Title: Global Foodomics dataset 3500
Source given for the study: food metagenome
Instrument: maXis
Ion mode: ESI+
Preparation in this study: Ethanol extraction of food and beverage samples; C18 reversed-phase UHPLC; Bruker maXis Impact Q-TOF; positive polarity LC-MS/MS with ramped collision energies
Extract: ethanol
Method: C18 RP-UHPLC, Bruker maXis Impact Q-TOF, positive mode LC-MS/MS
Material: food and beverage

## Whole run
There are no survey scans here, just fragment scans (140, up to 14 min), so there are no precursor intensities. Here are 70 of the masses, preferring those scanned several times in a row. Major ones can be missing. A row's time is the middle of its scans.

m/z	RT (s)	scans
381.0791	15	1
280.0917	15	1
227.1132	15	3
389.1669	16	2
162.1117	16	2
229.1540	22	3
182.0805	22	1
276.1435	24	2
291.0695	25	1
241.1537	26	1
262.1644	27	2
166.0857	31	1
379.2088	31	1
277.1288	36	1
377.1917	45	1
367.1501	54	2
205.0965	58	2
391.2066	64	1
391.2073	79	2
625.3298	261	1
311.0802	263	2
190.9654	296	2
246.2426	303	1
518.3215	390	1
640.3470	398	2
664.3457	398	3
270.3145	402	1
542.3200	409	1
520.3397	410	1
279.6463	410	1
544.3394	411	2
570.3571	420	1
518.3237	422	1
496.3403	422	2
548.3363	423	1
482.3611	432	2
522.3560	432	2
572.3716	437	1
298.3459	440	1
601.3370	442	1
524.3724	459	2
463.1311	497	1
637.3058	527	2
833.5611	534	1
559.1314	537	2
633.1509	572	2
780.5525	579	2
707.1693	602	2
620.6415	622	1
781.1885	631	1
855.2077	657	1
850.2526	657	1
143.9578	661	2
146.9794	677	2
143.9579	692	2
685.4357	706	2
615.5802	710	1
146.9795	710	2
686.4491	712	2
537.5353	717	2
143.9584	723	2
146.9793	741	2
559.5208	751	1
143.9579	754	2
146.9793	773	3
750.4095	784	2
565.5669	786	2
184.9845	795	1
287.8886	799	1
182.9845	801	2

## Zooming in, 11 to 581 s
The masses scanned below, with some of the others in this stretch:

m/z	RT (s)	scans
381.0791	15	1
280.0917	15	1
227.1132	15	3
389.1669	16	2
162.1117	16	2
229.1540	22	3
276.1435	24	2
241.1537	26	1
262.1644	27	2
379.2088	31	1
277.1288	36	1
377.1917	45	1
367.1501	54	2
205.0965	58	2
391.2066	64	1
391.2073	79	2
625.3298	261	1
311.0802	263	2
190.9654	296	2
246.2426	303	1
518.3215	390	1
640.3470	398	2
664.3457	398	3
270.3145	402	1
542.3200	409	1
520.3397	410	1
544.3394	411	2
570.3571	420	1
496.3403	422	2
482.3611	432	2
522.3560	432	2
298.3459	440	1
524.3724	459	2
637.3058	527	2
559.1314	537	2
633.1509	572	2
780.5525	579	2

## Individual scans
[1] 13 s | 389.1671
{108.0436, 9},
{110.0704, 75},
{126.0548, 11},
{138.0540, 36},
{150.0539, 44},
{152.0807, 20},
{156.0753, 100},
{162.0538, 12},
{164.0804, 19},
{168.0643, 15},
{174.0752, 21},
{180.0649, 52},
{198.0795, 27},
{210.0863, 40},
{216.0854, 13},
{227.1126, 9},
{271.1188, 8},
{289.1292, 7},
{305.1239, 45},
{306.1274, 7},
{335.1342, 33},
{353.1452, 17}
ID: Likely formula C15H24N4O8 ([M+H]+, ion C15H25N4O8+). Estimated probability 0.99. Likely class: Peptidomimetics.
Possible structures for C15H24N4O8 [M+H]+ (probability):
  17% O=C(CCNCC(=O)C(O)C(O)C(O)CO)NC(Cc1cnc[nH]1)C(=O)O (in silico)
  3% O=C(CCNCC1(O)OC(CO)C(O)C1O)NC(Cc1cnc[nH]1)C(=O)O (in silico)
  80% none of these
Peak assignments:
  m/z 108.0436 C6H6NO+
  m/z 110.0704 C5H8N3+
  m/z 126.0548 C6H8NO2+
  m/z 138.0540 C7H8NO2+
  m/z 150.0539 C8H8NO2+
  m/z 152.0807 C7H10N3O+
  m/z 156.0753 C6H10N3O2+
  m/z 162.0538 C9H8NO2+
  m/z 164.0804 C8H10N3O+
  m/z 168.0643 C8H10NO3+
  m/z 174.0752 C7H12NO4+
  m/z 180.0649 C9H10NO3+
  m/z 210.0863 C9H12N3O3+
  m/z 216.0854 C9H14NO5+
  m/z 227.1126 C9H15N4O3+
  m/z 335.1342 C15H19N4O5+
  m/z 353.1452 C15H21N4O6+

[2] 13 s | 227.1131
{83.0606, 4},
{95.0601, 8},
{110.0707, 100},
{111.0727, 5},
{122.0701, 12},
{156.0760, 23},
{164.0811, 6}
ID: [M+H]+ of Carnosine (C9H14N4O3); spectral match. NCCC(O)=NC(Cc1cnc[nH]1)C(=O)O.
Peak assignments:
  m/z 83.0606 C4H7N2+ from *Cc1cnc[nH]1
  m/z 95.0601 C5H7N2+
  m/z 110.0707 C5H8N3+ histidine immonium
  m/z 122.0701 C6H8N3+
  m/z 156.0760 C6H10N3O2+
  m/z 164.0811 C8H10N3O+

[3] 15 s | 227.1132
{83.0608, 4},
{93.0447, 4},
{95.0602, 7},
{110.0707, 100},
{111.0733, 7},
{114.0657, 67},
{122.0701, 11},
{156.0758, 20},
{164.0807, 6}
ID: Formula C9H14N4O3, ion [M+H]+. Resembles Carnosine (NCCC(O)=NC(Cc1cnc[nH]1)C(=O)O) but not peak for peak; possibly an isomer.
Peak assignments:
  m/z 83.0608 C4H7N2+
  m/z 93.0447 C5H5N2+
  m/z 95.0602 C5H7N2+
  m/z 110.0707 C5H8N3+
  m/z 122.0701 C6H8N3+
  m/z 156.0758 C6H10N3O2+
  m/z 164.0807 C8H10N3O+

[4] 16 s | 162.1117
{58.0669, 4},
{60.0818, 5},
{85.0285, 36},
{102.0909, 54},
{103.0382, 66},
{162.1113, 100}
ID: Ion formula C7H16NO3+; adduct and structure open. Estimated probability 1.00.
Peak assignments:
  m/z 60.0818 C3H10N+
  m/z 85.0285 C4H5O2+
  m/z 102.0909 C5H12NO+
  m/z 103.0382 C4H7O3+
  m/z 162.1113 precursor

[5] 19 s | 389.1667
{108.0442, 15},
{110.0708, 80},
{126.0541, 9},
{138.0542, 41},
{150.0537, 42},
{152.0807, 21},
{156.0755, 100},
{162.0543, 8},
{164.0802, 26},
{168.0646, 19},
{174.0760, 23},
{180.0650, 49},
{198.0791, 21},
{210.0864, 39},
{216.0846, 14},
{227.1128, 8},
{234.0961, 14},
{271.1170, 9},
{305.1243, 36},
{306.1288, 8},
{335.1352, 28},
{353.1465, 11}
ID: Likely formula C15H24N4O8 ([M+H]+, ion C15H25N4O8+). Estimated probability 0.99. Likely class: Peptidomimetics.
Possible structures for C15H24N4O8 [M+H]+ (probability):
  17% O=C(CCNCC(=O)C(O)C(O)C(O)CO)NC(Cc1cnc[nH]1)C(=O)O (in silico)
  3% O=C(CCNCC1(O)OC(CO)C(O)C1O)NC(Cc1cnc[nH]1)C(=O)O (in silico)
  80% none of these
Peak assignments:
  m/z 108.0442 C6H6NO+
  m/z 110.0708 C5H8N3+
  m/z 126.0541 C6H8NO2+
  m/z 138.0542 C7H8NO2+
  m/z 150.0537 C8H8NO2+
  m/z 152.0807 C7H10N3O+
  m/z 156.0755 C6H10N3O2+
  m/z 162.0543 C9H8NO2+
  m/z 164.0802 C8H10N3O+
  m/z 168.0646 C8H10NO3+
  m/z 174.0760 C7H12NO4+
  m/z 180.0650 C9H10NO3+
  m/z 210.0864 C9H12N3O3+
  m/z 227.1128 C9H15N4O3+
  m/z 234.0961 C9H16NO6+
  m/z 335.1352 C15H19N4O5+
  m/z 353.1465 C15H21N4O6+

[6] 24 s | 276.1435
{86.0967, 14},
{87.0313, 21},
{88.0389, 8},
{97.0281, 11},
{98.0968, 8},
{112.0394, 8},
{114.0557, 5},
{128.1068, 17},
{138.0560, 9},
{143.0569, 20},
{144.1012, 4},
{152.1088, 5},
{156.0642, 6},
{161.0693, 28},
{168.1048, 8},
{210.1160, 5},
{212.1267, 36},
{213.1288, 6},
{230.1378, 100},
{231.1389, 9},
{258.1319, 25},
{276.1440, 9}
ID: Ion formula C12H22NO6+; adduct and structure open. Estimated probability 1.00. Likely class: Carboxylic acids and derivatives.
Peak assignments:
  m/z 86.0967 C5H12N+
  m/z 88.0389 C3H6NO2+
  m/z 97.0281 C5H5O2+
  m/z 98.0968 C6H12N+
  m/z 112.0394 C5H6NO2+
  m/z 114.0557 C5H8NO2+
  m/z 128.1068 C7H14NO+
  m/z 144.1012 C7H14NO2+
  m/z 156.0642 C7H10NO3+
  m/z 212.1267 C11H18NO3+
  m/z 230.1378 C11H20NO4+
  m/z 258.1319 C12H20NO5+
  m/z 276.1440 precursor

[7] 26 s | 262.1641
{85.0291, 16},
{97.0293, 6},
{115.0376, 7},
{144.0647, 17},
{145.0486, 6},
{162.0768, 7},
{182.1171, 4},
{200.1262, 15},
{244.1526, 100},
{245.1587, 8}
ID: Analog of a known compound (CCCCCC(C)NC(C=O)C(O)C(O)C(O)CO); mass difference -16.0313, -CH4. Ion C12H24NO5+, neutral C12H23NO5. Treat the relationship as a lead only.
Peak assignments:
  m/z 85.0291 C4H5O2+
  m/z 97.0293 C5H5O2+
  m/z 115.0376 C5H7O3+
  m/z 144.0647 C6H10NO3+
  m/z 145.0486 C6H9O4+
  m/z 162.0768 C6H12NO4+
  m/z 244.1526 C12H22NO4+

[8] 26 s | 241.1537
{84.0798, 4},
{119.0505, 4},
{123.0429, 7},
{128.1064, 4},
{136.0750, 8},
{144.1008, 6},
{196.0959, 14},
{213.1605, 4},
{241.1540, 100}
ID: Ion formula C12H21N2O3+; adduct and structure open. Estimated probability 0.99.
Peak assignments:
  m/z 84.0798 C5H10N+
  m/z 123.0429 C7H7O2+
  m/z 128.1064 C7H14NO+
  m/z 136.0750 C8H10NO+
  m/z 144.1008 C7H14NO2+
  m/z 196.0959 C10H14NO3+
  m/z 213.1605 C11H21N2O2+
  m/z 241.1540 precursor

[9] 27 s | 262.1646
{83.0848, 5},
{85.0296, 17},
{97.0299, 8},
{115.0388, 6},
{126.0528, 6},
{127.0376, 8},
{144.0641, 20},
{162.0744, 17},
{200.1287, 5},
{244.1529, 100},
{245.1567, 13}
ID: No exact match. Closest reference: a known compound, CCC(C)C(C)NC(C=O)C(O)C(O)C(O)CO ([M+H]+ 264.1805), shifted by -2.0157 (-H2). That gives C12H23NO5 ([M+H]+). Most simply two fewer hydrogens (one more ring or double bond), position undetermined. The formula is firmer than the structure.
Peak assignments:
  m/z 83.0848 C6H11+
  m/z 115.0388 C5H7O3+
  m/z 127.0376 C6H7O3+
  m/z 144.0641 C6H10NO3+
  m/z 162.0744 C6H12NO4+
  m/z 244.1529 C12H22NO4+

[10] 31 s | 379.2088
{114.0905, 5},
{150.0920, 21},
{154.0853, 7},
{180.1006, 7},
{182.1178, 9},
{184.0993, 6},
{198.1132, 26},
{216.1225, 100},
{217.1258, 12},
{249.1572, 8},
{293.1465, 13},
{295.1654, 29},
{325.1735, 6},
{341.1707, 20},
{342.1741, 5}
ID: Likely formula C16H30N2O8 ([M+H]+, ion C16H31N2O8+). Estimated probability 0.96. Likely class: Carboxylic acids and derivatives.
Possible structures for C16H30N2O8 [M+H]+ (probability):
  10% CC(C)C(NC(=O)C(NCC(=O)C(O)C(O)C(O)CO)C(C)C)C(=O)O (in silico)
  4% CC(C)C(NC(=O)C(NCC1(O)OCC(O)C(O)C1O)C(C)C)C(=O)O (in silico)
  86% none of these
Peak assignments:
  m/z 114.0905 C6H12NO+
  m/z 150.0920 C9H12NO+
  m/z 154.0853 C8H12NO2+
  m/z 180.1006 C10H14NO2+
  m/z 182.1178 C10H16NO2+
  m/z 198.1132 C10H16NO3+
  m/z 216.1225 C10H18NO4+
  m/z 249.1572 C14H21N2O2+
  m/z 293.1465 C15H21N2O4+
  m/z 295.1654 C15H23N2O4+
  m/z 325.1735 C16H25N2O5+

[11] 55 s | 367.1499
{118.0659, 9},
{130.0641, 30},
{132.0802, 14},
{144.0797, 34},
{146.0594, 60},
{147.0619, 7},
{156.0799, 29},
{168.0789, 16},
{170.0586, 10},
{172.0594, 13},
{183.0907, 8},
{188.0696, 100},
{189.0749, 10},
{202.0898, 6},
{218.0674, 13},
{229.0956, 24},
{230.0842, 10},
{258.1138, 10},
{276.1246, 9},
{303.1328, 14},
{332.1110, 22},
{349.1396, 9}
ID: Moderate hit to 1-beta-D-Glucopyranosyl-L-tryptophan, NC(Cc1cn(C2OC(CO)C(O)C(O)C2O)c2ccccc12)C(=O)O; C17H22N2O7 as [M+H]+. The formula is firmer than the structure. Compound class: Nucleoside and nucleotide analogues.
Peak assignments:
  m/z 118.0659 C8H8N+
  m/z 130.0641 C9H8N+
  m/z 132.0802 C9H10N+
  m/z 144.0797 C10H10N+
  m/z 146.0594 C9H8NO+
  m/z 156.0799 C11H10N+
  m/z 168.0789 C12H10N+
  m/z 170.0586 C11H8NO+
  m/z 172.0594 C7H10NO4+
  m/z 183.0907 C12H11N2+
  m/z 188.0696 C11H10NO2+
  m/z 229.0956 C13H13N2O2+
  m/z 258.1138 C15H16NO3+
  m/z 303.1328 C16H19N2O4+
  m/z 332.1110 C17H18NO6+

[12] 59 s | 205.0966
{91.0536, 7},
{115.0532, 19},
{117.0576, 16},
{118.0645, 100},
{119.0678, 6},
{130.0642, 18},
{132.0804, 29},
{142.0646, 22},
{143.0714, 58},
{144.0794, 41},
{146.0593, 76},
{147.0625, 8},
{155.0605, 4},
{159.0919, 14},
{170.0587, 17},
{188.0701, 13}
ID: [M+H]+ of Tryptophan (C11H12N2O2); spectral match. NC(Cc1c[nH]c2ccccc12)C(=O)O. Compound class: Indoles and derivatives.
Peak assignments:
  m/z 91.0536 C7H7+
  m/z 115.0532 C9H7+
  m/z 118.0645 C8H8N+ from *c1c[nH]c2ccccc12
  m/z 130.0642 C9H8N+ indolylmethyl (quinolinium)
  m/z 132.0804 C9H10N+ from *Cc1c[nH]c2ccccc12
  m/z 142.0646 C10H8N+
  m/z 144.0794 C10H10N+
  m/z 146.0593 C9H8NO+
  m/z 159.0919 C10H11N2+ tryptophan immonium
  m/z 170.0587 C11H8NO+
  m/z 188.0701 C11H10NO2+

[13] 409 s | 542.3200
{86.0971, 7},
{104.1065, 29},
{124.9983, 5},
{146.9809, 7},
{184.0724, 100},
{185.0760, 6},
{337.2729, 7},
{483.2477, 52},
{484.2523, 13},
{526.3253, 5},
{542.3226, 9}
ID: Ion formula C26H50NNaO7P+; adduct and structure open. Estimated probability 0.97. Likely class: Glycerophospholipids.
Peak assignments:
  m/z 86.0971 C5H12N+
  m/z 104.1065 C5H14NO+
  m/z 146.9809 C2H5NaO4P+
  m/z 483.2477 C23H41NaO7P+
  m/z 542.3226 precursor

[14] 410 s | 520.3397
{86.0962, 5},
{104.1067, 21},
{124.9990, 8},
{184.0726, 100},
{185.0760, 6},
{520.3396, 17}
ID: lysophosphatidylcholine; LPC 18:2; C26H50NO7P; [M+H]+.
Peak assignments:
  m/z 86.0962 C5H12N+
  m/z 104.1067 C5H14NO+
  m/z 124.9990 C2H6O4P+
  m/z 184.0726 C5H15NO4P+
  m/z 520.3396 precursor

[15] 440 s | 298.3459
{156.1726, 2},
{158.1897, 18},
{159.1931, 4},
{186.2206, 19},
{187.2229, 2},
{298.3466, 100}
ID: Ion formula C20H44N+; adduct and structure open. Estimated probability 1.00. Likely class: Organonitrogen compounds.
Peak assignments:
  m/z 158.1897 C10H24N+
  m/z 186.2206 C12H28N+
  m/z 298.3466 precursor

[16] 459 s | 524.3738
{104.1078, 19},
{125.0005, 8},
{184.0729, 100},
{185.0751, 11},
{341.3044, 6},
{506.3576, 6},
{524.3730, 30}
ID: Ion formula C26H55NO7P+; adduct and structure open. Estimated probability 1.00. Likely class: Glycerophospholipids.
Peak assignments:
  m/z 104.1078 C5H14NO+
  m/z 125.0005 C2H6O4P+
  m/z 184.0729 C5H15NO4P+
  m/z 341.3044 C21H41O3+
  m/z 506.3576 C26H53NO6P+
  m/z 524.3730 precursor

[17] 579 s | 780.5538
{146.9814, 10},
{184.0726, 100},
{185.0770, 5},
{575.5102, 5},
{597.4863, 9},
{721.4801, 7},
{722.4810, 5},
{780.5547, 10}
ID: Likely formula C44H78NO8P ([M+H]+, ion C44H79NO8P+). Estimated probability 0.96. Likely class: Glycerophospholipids.
Peak assignments:
  m/z 184.0726 C5H15NO4P+
  m/z 721.4801 C41H70O8P+
  m/z 780.5547 precursor

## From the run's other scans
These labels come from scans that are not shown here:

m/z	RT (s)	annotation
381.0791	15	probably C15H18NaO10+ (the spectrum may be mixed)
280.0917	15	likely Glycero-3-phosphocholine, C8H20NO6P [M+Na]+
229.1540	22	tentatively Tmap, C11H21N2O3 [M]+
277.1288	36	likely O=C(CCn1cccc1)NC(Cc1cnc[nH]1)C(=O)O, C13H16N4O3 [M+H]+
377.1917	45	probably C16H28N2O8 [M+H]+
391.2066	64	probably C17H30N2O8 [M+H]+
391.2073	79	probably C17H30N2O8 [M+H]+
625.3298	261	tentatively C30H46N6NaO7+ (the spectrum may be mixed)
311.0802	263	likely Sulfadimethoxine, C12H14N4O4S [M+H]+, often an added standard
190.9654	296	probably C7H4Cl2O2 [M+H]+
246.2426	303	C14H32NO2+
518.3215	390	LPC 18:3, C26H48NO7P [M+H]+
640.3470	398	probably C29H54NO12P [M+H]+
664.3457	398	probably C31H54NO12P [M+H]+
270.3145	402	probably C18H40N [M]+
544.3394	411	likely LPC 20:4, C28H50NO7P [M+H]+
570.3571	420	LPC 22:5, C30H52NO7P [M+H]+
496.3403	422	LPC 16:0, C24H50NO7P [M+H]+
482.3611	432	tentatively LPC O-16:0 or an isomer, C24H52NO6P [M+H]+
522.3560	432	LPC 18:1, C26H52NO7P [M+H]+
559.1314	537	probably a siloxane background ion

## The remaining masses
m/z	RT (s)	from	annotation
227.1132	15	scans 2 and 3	putatively Carnosine, C9H14N4O3 [M+H]+
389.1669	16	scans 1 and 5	probably C15H24N4O8 [M+H]+
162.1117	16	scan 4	C7H16NO3+
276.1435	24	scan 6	C12H22NO6+
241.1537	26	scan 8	C12H21N2O3+
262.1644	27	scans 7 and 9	probably C12H23NO5 [M+H]+
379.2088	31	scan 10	probably C16H30N2O8 [M+H]+
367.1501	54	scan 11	tentatively 1-beta-D-Glucopyranosyl-L-tryptophan or an isomer, C17H22N2O7 [M+H]+
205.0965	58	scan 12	putatively Tryptophan, C11H12N2O2 [M+H]+
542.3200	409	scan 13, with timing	probably [M+Na]+ of the molecule that gives 520.3397 (LPC 18:2)
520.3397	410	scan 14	LPC 18:2, C26H50NO7P [M+H]+
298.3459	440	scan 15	C20H44N+
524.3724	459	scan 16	C26H55NO7P+
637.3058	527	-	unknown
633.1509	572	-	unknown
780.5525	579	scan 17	probably C44H78NO8P [M+H]+

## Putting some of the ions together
- At 410 s, 2 masses probably come from one molecule, LPC 18:2 (C26H50NO7P): 520.3397 [M+H]+ and 542.3200 [M+Na]+.